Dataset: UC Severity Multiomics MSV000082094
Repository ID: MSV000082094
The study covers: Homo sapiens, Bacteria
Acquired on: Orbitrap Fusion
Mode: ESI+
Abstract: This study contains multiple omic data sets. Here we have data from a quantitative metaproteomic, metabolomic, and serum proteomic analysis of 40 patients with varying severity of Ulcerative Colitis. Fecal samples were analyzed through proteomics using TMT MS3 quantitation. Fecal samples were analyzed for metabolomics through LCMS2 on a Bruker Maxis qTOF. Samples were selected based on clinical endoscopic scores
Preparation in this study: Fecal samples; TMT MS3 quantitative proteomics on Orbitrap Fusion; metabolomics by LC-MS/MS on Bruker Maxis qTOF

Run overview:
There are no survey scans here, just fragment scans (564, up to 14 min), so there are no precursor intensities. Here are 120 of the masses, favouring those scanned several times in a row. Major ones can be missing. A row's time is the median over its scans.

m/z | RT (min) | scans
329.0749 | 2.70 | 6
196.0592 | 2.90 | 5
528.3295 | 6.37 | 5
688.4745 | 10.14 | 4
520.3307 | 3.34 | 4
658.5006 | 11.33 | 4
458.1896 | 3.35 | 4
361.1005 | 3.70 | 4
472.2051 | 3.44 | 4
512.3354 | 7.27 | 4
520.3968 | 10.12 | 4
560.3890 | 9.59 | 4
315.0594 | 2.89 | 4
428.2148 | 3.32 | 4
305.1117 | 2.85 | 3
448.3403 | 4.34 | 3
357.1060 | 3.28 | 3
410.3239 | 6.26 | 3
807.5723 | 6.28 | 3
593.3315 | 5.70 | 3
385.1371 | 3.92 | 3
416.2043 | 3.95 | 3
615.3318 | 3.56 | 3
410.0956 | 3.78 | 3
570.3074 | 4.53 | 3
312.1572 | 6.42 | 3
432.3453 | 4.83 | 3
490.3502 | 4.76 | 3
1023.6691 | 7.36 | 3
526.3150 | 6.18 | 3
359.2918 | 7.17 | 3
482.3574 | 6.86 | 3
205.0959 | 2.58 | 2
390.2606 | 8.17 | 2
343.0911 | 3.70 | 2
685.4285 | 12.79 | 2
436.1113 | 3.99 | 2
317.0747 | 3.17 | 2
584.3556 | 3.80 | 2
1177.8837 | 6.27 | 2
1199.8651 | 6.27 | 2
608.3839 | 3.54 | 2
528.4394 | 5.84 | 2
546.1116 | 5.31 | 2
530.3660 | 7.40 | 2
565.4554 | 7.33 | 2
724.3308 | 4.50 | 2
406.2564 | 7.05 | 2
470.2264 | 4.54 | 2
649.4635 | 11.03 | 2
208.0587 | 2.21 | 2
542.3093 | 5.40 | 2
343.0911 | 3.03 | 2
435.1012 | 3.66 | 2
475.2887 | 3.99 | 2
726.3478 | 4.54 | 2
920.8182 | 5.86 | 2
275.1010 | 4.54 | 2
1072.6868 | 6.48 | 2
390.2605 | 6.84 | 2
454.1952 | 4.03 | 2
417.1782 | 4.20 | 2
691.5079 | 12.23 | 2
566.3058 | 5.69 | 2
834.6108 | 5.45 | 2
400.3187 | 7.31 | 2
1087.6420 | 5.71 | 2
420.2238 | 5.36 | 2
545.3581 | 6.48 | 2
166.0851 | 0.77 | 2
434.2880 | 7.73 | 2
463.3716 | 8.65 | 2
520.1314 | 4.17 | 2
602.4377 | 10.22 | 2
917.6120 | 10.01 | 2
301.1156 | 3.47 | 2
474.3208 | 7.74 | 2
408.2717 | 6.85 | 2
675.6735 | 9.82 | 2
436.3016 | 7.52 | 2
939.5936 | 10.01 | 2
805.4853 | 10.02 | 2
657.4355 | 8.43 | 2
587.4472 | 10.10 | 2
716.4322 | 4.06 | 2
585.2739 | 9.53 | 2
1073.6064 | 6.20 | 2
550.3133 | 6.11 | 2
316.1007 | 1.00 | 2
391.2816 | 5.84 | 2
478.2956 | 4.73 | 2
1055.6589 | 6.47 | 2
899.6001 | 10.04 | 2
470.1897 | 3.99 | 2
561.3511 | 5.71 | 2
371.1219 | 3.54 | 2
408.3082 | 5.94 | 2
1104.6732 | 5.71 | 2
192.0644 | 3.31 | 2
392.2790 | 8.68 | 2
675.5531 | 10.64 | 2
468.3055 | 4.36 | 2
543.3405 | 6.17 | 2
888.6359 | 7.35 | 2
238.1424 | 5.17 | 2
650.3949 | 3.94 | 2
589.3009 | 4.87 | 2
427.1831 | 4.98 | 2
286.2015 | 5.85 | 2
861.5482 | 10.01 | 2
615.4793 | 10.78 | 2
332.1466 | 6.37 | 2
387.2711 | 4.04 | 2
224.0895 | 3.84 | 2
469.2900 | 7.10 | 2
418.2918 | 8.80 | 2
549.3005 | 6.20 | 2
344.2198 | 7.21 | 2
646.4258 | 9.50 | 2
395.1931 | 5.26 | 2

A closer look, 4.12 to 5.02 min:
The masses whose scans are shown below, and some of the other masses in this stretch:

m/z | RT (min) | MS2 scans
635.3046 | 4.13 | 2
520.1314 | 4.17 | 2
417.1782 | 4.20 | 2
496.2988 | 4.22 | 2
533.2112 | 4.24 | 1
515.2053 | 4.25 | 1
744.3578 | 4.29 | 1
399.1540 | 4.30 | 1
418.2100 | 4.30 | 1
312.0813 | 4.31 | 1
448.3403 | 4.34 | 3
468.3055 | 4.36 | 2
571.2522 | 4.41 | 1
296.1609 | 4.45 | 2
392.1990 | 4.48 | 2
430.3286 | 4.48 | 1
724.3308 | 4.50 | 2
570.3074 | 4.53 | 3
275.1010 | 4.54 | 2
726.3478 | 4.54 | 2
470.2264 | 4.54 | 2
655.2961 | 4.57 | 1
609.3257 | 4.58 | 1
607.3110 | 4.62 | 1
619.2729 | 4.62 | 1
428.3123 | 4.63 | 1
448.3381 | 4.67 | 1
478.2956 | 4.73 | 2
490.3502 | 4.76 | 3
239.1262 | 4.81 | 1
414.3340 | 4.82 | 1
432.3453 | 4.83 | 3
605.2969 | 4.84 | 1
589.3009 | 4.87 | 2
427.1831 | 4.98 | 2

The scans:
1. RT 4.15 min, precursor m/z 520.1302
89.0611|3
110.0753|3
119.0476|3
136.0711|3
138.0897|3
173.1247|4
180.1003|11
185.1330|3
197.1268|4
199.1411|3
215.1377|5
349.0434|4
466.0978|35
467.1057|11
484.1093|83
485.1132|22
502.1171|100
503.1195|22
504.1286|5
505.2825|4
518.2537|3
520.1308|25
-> Precursor ion composition C23H16F2N9O4+; no structure assigned.
Peak assignments:
466.0978 C23H10F2N9O+
484.1093 C23H12F2N9O2+
502.1171 C23H14F2N9O3+
520.1308 precursor

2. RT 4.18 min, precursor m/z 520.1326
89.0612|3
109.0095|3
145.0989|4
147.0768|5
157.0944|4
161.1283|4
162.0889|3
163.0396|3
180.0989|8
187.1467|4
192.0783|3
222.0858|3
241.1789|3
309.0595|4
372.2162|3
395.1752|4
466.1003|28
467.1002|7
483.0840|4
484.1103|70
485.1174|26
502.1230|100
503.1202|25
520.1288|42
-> Neutral losses: H2O to 502.1230, 2 H2O to 484.1103, 3 H2O to 466.1003. Ranked ion formulas (unconfirmed): C29H23NNaO7+, score 0.79. If right, neutral C29H23NO7, [M+Na]+. If C29H23NNaO7+: peaks explained: 502.1230 C29H21NNaO6+, 147.0768 C8H12NaO+. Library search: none.

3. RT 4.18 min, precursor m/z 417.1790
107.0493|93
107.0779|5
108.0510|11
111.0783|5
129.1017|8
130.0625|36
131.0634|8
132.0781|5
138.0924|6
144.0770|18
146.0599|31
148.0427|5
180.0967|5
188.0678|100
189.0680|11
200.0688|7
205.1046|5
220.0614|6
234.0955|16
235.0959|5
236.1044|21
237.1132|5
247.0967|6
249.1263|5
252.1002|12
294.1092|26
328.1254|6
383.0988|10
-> C25H25N2O4+; most likely C25H24N2O4 as [M+H]+. No structure assigned. Estimated probability 0.94.
Peak assignments:
107.0493 C7H7O+
129.1017 C6H13N2O+
138.0924 C8H12NO+
146.0599 C9H8NO+
189.0680 C15H9+
200.0688 C12H10NO2+
220.0614 C11H10NO4+
236.1044 C16H14NO+
247.0967 C14H15O4+
249.1263 C18H17O+
252.1002 C16H14NO2+
294.1092 C18H16NO3+

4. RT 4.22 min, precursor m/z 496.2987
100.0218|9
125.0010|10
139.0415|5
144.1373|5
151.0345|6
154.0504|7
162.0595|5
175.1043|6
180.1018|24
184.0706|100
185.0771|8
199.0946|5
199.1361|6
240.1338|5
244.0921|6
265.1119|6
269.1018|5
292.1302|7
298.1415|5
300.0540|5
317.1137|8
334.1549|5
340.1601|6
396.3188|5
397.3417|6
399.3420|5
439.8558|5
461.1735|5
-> Tentative composition C23H47NO8P+. Estimated probability 0.61. Likely class: Glycerophospholipids.
Peak assignments:
144.1373 C8H18NO+
154.0504 C7H8NO3+
180.1018 C10H14NO2+
199.0946 C10H15O4+
240.1338 C9H23NO4P+
244.0921 C7H19NO6P+
292.1302 C12H23NO5P+
298.1415 C11H25NO6P+
396.3188 C20H47NO4P+

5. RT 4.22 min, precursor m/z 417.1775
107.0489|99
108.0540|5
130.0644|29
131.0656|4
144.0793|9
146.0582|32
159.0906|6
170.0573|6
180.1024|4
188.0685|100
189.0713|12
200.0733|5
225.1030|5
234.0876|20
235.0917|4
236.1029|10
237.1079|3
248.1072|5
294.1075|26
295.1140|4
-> C25H25N2O4+; most likely C25H24N2O4 as [M+H]+. No structure assigned. Estimated probability 0.98.
Peak assignments:
107.0489 C7H7O+
130.0644 C9H8N+
144.0793 C10H10N+
146.0582 C9H8NO+
159.0906 C10H11N2+
180.1024 C10H14NO2+
188.0685 C11H10NO2+
225.1030 C14H13N2O+
248.1072 C17H14NO+

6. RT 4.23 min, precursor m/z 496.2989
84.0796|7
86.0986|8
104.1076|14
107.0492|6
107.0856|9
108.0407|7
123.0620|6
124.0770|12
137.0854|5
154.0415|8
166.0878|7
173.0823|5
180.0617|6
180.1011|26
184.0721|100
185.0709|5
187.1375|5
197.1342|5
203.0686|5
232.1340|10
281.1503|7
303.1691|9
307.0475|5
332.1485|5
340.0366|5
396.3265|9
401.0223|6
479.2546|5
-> Tentative composition C23H47NO8P+. Estimated probability 0.64.
Peak assignments:
84.0796 C5H10N+
104.1076 C5H14NO+
107.0492 C7H7O+
107.0856 C8H11+
180.1011 C10H14NO2+
184.0721 C5H15NO4P+
232.1340 C14H18NO2+
281.1503 C12H26O5P+
303.1691 C15H28O4P+
332.1485 C11H27NO8P+

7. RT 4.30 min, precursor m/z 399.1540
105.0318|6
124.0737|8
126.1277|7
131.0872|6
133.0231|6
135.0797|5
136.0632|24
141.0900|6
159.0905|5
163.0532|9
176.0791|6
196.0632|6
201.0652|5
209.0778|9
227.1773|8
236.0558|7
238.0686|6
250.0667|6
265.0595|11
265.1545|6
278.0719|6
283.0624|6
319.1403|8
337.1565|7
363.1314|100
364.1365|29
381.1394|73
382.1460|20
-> C21H23N2O6+; most likely C21H22N2O6 as [M+H]+. No structure assigned. Estimated probability 0.73.
Peak assignments:
105.0318 C7H5O+
124.0737 C7H10NO+
126.1277 C8H16N+
133.0231 C3H5N2O4+
135.0797 C9H11O+
141.0900 C8H13O2+
159.0905 C10H11N2+
163.0532 C13H7+
201.0652 C11H9N2O2+
209.0778 C6H13N2O6+
236.0558 C11H10NO5+
238.0686 C11H12NO5+
265.0595 C15H9N2O3+
337.1565 C20H21N2O3+
363.1314 C21H19N2O4+
381.1394 C21H21N2O5+

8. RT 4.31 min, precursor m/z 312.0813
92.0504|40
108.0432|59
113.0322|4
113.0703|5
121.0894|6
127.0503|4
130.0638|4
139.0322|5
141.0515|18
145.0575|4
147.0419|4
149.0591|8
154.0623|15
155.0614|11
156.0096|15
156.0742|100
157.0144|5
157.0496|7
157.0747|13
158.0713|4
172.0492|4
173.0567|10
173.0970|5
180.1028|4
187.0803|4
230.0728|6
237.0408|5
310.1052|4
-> Tentative composition C12H15N4O4S+. The selected precursor is its M+1 isotope peak. Estimated probability 0.59.

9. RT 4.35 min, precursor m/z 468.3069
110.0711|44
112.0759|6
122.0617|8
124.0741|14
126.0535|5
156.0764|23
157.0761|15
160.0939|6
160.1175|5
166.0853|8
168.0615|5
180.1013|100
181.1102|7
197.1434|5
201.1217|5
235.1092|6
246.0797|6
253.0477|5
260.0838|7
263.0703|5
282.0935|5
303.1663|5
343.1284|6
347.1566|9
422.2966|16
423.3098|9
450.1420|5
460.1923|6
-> C24H42N3O6+; most likely C24H41N3O6 as [M+H]+. No structure assigned. This scan alone may not settle the call. Estimated probability 0.85.
Peak assignments:
110.0711 C5H8N3+
124.0741 C7H10NO+
126.0535 C6H8NO2+
156.0764 C6H10N3O2+
157.0761 C10H9N2+
166.0853 C9H12NO2+
168.0615 C3H10N3O5+
180.1013 C10H14NO2+
201.1217 C9H17N2O3+
253.0477 C15H9O4+
282.0935 C13H16NO6+
422.2966 C23H40N3O4+

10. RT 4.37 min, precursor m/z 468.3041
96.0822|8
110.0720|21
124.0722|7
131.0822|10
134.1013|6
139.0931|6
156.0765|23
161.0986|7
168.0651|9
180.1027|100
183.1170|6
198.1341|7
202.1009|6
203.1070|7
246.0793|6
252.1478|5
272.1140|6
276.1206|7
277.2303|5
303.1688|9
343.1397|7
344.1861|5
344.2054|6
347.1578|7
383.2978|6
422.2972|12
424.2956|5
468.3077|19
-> Tentative composition C24H42N3O6+. This scan alone may not settle the call. Estimated probability 0.75.
Peak assignments:
131.0822 C5H11N2O2+
156.0765 C6H10N3O2+
168.0651 C8H10NO3+
180.1027 C10H14NO2+
183.1170 C14H15+
203.1070 C13H15O2+
252.1478 C16H18N3+
272.1140 C12H18NO6+
276.1206 C10H18N3O6+
344.2054 C17H30NO6+
422.2972 C23H40N3O4+
468.3077 precursor

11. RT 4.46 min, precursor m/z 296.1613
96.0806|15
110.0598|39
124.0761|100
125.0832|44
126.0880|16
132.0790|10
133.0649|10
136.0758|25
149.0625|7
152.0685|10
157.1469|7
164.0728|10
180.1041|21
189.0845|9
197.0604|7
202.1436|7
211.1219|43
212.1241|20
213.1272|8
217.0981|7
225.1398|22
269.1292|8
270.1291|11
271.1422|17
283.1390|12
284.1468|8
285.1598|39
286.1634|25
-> Small ions: 96.0806 C6H10N+. Ranked ion formulas (unconfirmed): C12H27NO5P+, score 0.09. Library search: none.

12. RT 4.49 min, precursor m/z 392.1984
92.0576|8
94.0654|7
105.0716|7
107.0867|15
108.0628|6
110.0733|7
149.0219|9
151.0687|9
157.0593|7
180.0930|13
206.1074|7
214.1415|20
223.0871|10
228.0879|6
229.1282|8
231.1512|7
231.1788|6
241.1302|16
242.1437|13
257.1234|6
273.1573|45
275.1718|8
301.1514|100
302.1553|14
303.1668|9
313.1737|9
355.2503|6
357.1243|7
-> Small ions: 107.0867 C8H11+, 94.0654 C6H8N+. Ranked ion formulas (unconfirmed): C20H30N3O3S+, score 0.13. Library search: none.

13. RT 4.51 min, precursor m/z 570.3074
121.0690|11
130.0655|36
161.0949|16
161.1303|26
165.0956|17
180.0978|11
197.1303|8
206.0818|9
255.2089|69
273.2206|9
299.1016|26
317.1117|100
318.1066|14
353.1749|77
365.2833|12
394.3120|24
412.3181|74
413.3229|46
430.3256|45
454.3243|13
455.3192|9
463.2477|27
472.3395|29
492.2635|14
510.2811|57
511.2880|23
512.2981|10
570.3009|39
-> Tentative composition C29H48NO8S+. Estimated probability 0.70.
Peak assignments:
121.0690 C5H13OS+
130.0655 C9H8N+
161.0949 C11H13O+
161.1303 C12H17+
197.1303 C15H17+
255.2089 C19H27+
273.2206 C19H29O+
353.1749 C19H29O4S+
412.3181 C27H42NO2+
455.3192 C26H47O4S+
463.2477 C26H39O5S+
472.3395 C29H46NO4+
492.2635 C23H42NO8S+
512.2981 C27H46NO6S+
570.3009 precursor

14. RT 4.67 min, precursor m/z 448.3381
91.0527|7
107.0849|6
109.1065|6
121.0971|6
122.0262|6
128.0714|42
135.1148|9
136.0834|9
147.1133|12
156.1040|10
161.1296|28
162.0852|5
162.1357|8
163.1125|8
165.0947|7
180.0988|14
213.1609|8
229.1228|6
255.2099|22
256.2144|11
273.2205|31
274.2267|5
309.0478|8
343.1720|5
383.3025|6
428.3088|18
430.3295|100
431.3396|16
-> Tentative composition C27H46NO4+. Estimated probability 0.80. Likely class: Steroids and steroid derivatives.
Peak assignments:
91.0527 C7H7+
107.0849 C8H11+
128.0714 C6H10NO2+
135.1148 C10H15+
163.1125 C11H15O+
213.1609 C16H21+
229.1228 C15H17O2+
255.2099 C19H27+
273.2205 C19H29O+
430.3295 C27H44NO3+

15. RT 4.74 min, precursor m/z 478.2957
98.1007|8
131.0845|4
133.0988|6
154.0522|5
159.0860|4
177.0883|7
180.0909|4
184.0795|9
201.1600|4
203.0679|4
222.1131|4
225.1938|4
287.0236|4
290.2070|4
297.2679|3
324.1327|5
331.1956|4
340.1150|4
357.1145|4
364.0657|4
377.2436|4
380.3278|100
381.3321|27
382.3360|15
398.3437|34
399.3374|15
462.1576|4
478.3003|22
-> Tentative composition C27H44NO4S+. Estimated probability 0.63.
Peak assignments:
131.0845 C10H11+
154.0522 C4H12NO3S+
184.0795 C9H14NOS+
377.2436 C26H33O2+
380.3278 C27H42N+
398.3437 C27H44NO+
478.3003 precursor

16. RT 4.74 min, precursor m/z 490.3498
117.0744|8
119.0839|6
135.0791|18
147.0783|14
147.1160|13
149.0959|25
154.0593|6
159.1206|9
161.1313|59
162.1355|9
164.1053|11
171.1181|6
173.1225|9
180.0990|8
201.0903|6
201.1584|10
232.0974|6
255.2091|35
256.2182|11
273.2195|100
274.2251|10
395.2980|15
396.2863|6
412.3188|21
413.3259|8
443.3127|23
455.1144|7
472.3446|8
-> C29H48NO5+; most likely C29H47NO5 as [M+H]+. No structure assigned. Estimated probability 0.90. Likely class: Steroids and steroid derivatives.
Peak assignments:
119.0839 C9H11+
135.0791 C9H11O+
147.1160 C11H15+
149.0959 C10H13O+
161.1313 C12H17+
164.1053 C10H14NO+
201.0903 C13H13O2+
232.0974 C13H14NO3+
255.2091 C19H27+
273.2195 C19H29O+
396.2863 C26H38NO2+
412.3188 C27H42NO2+
413.3259 C24H45O5+
443.3127 C28H43O4+
472.3446 C29H46NO4+
Structure candidates for C29H47NO5 [M+H]+, most likely first:
10% CC(=O)OC1CC(CO)CNC12OC1CC3C4CCC5CC(O)CCC5(C)C4CCC3(C)C1C2C (in silico)
90% other

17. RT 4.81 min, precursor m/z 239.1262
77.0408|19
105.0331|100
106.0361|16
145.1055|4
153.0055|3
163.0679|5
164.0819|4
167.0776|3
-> Tentative composition C13H19O4+. Estimated probability 0.72. Likely class: Benzene and substituted derivatives.
Peak assignments:
105.0331 C7H5O+
Structure candidates for C13H18O4 [M+H]+, most likely first:
11% 2-(2-hydroxypropoxy)propyl benzoate, CC(O)COC(C)COC(=O)c1ccccc1
89% other

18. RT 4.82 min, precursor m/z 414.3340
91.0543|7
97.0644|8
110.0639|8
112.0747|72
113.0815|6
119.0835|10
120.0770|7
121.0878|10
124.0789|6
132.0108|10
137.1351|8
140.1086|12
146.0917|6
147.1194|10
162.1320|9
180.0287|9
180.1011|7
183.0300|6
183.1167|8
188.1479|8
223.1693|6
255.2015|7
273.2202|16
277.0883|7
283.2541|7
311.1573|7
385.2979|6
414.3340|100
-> Tentative composition C27H44NO2+. Estimated probability 0.84. Likely class: Steroids and steroid derivatives.
Peak assignments:
91.0543 C7H7+
97.0644 C6H9O+
112.0747 C6H10NO+
119.0835 C9H11+
180.1011 C10H14NO2+
183.1167 C14H15+
223.1693 C14H23O2+
273.2202 C19H29O+
414.3340 precursor
Structure candidates for C27H43NO2 [M+H]+, most likely first:
11% Rubijervine, CC1CCC2C(C)C3C(CC4C5CC=C6CC(O)CCC6(C)C5CC(O)C43C)N2C1
5% CC(C)CCCC(C)C1CCC2C3CC(=O)C4=CC(=NO)CCC4(C)C3CCC12C
5% Solasodine, CC1CCC2(NC1)OC1CC3C4CC=C5CC(O)CCC5(C)C4CCC3(C)C1C2C
5% CC(CC1CCN(C)C1=O)C1CCC2C3CC=C4CC(O)CCC4(C)C3CCC12C
74% other

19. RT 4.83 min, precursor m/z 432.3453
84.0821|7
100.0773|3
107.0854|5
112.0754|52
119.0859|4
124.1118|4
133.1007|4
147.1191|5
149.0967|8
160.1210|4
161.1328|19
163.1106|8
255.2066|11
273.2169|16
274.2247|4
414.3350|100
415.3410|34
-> Tentatively CC1CNC2C(C)C3C(CC4C5CCC6CC(O)CCC6(C)C5CCC43C)OC2(O)C1 or a related isomer (C27H45NO3, [M+H]+). Estimated probability 0.51. Likely class: Steroids and steroid derivatives.
Peak assignments:
107.0854 C8H11+
112.0754 C6H10NO+
124.1118 C8H14N+
133.1007 C10H13+
149.0967 C10H13O+
161.1328 C12H17+
163.1106 C11H15O+
414.3350 C27H44NO2+
Structure candidates for C27H45NO3 [M+H]+, most likely first:
35% CC1CNC2C(C)C3C(CC4C5CCC6CC(O)CCC6(C)C5CCC43C)OC2(O)C1
6% CC1CNC2(CC1O)OC1CC3C4CCC5CC(O)CCC5(C)C4CCC3(C)C1C2C
3% Peimine, CC1CCC2N(C1)CC1C3CC4C(CC(O)C5CC(O)CCC54C)C3CCC1C2(C)O
56% other

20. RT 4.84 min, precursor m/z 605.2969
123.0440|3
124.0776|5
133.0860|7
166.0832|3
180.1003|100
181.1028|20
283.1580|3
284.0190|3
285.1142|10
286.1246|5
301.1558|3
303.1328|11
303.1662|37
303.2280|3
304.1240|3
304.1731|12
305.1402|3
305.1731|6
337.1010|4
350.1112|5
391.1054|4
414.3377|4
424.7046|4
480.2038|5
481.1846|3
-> C33H41N4O7+; most likely C33H40N4O7 as [M+H]+. No structure assigned. Estimated probability 0.82. Likely class: Tetrapyrroles and derivatives. This scan alone may not settle the call.
Peak assignments:
180.1003 C10H14NO2+
285.1142 C18H13N4+
286.1246 C13H20NO6+
303.1328 C16H19N2O4+
304.1731 C14H26NO6+
350.1112 C19H16N3O4+

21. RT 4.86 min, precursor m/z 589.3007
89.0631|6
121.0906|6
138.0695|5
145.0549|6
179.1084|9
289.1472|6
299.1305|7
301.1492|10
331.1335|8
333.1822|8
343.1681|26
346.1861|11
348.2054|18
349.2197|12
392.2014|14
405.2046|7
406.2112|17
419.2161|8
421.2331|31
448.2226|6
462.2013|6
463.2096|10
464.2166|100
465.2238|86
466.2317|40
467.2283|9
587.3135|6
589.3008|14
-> C33H41N4O6+; most likely C33H40N4O6 as [M+H]+. No structure assigned. Estimated probability 0.82. Likely class: Tetrapyrroles and derivatives.
Peak assignments:
289.1472 C11H21N4O5+
299.1305 C19H15N4+
301.1492 C12H21N4O5+
331.1335 C22H19O3+
343.1681 C24H23O2+
348.2054 C22H26N3O+
405.2046 C26H29O4+
463.2096 C28H31O6+
465.2238 C28H33O6+
589.3008 precursor
Structure candidates for C33H40N4O6 [M+H]+, most likely first:
13% CC=C1C(=CC2=NC(=Cc3[nH]c(CC4NC(=O)C(CC)=C4C)c(C)c3CCC(=O)O)C(CCC(=O)O)=C2C)NC(=O)C1C (in silico)
87% other

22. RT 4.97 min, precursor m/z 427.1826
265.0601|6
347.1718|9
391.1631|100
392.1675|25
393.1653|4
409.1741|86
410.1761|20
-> C23H27N2O6+; most likely C23H26N2O6 as [M+H]+. No structure assigned. Estimated probability 0.93.
Peak assignments:
265.0601 C15H9N2O3+
391.1631 C23H23N2O4+
409.1741 C23H25N2O5+

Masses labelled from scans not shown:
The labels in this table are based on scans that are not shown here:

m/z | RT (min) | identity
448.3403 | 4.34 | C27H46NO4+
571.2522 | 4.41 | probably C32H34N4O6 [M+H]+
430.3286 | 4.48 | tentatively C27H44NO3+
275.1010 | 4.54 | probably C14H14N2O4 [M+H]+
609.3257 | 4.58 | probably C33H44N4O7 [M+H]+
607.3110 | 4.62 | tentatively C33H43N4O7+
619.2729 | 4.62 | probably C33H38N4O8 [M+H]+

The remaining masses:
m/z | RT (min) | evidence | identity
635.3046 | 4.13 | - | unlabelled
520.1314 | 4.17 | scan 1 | C23H16F2N9O4+
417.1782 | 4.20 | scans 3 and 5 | probably C25H24N2O4 [M+H]+
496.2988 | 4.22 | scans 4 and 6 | tentatively C23H47NO8P+
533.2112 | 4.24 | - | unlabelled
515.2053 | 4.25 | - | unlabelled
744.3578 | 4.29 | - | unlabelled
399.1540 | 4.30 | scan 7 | probably C21H22N2O6 [M+H]+
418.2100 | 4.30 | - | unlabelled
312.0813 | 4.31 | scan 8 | perhaps an isotope peak of C12H15N4O4S+
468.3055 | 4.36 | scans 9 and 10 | probably C24H41N3O6 [M+H]+
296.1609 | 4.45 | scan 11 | unlabelled
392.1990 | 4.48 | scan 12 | unlabelled
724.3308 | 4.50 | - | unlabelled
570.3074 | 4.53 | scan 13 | tentatively C29H48NO8S+
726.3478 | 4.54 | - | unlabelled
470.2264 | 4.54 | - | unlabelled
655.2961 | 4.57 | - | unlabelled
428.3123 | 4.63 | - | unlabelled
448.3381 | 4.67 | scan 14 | tentatively C27H46NO4+
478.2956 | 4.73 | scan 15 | tentatively C27H44NO4S+
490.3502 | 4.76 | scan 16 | probably C29H47NO5 [M+H]+
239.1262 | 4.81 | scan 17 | tentatively C13H19O4+
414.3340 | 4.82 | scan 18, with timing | probably [M+H-H2O]+ of the molecule that gives 432.3453 (C27H45NO3)
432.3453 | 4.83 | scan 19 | tentatively CC1CNC2C(C)C3C(CC4C5CCC6CC(O)CCC6(C)C5CCC43C)OC2(O)C1 or an isomer, C27H45NO3 [M+H]+
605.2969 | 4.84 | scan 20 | probably C33H40N4O7 [M+H]+
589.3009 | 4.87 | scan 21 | probably C33H40N4O6 [M+H]+
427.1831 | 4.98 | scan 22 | probably C23H26N2O6 [M+H]+

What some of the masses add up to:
- At 4.83 min, 2 masses probably come from one molecule, tentatively CC1CNC2C(C)C3C(CC4C5CCC6CC(O)CCC6(C)C5CCC43C)OC2(O)C1 or an isomer (C27H45NO3): 432.3453 [M+H]+ and 414.3340 [M+H-H2O]+.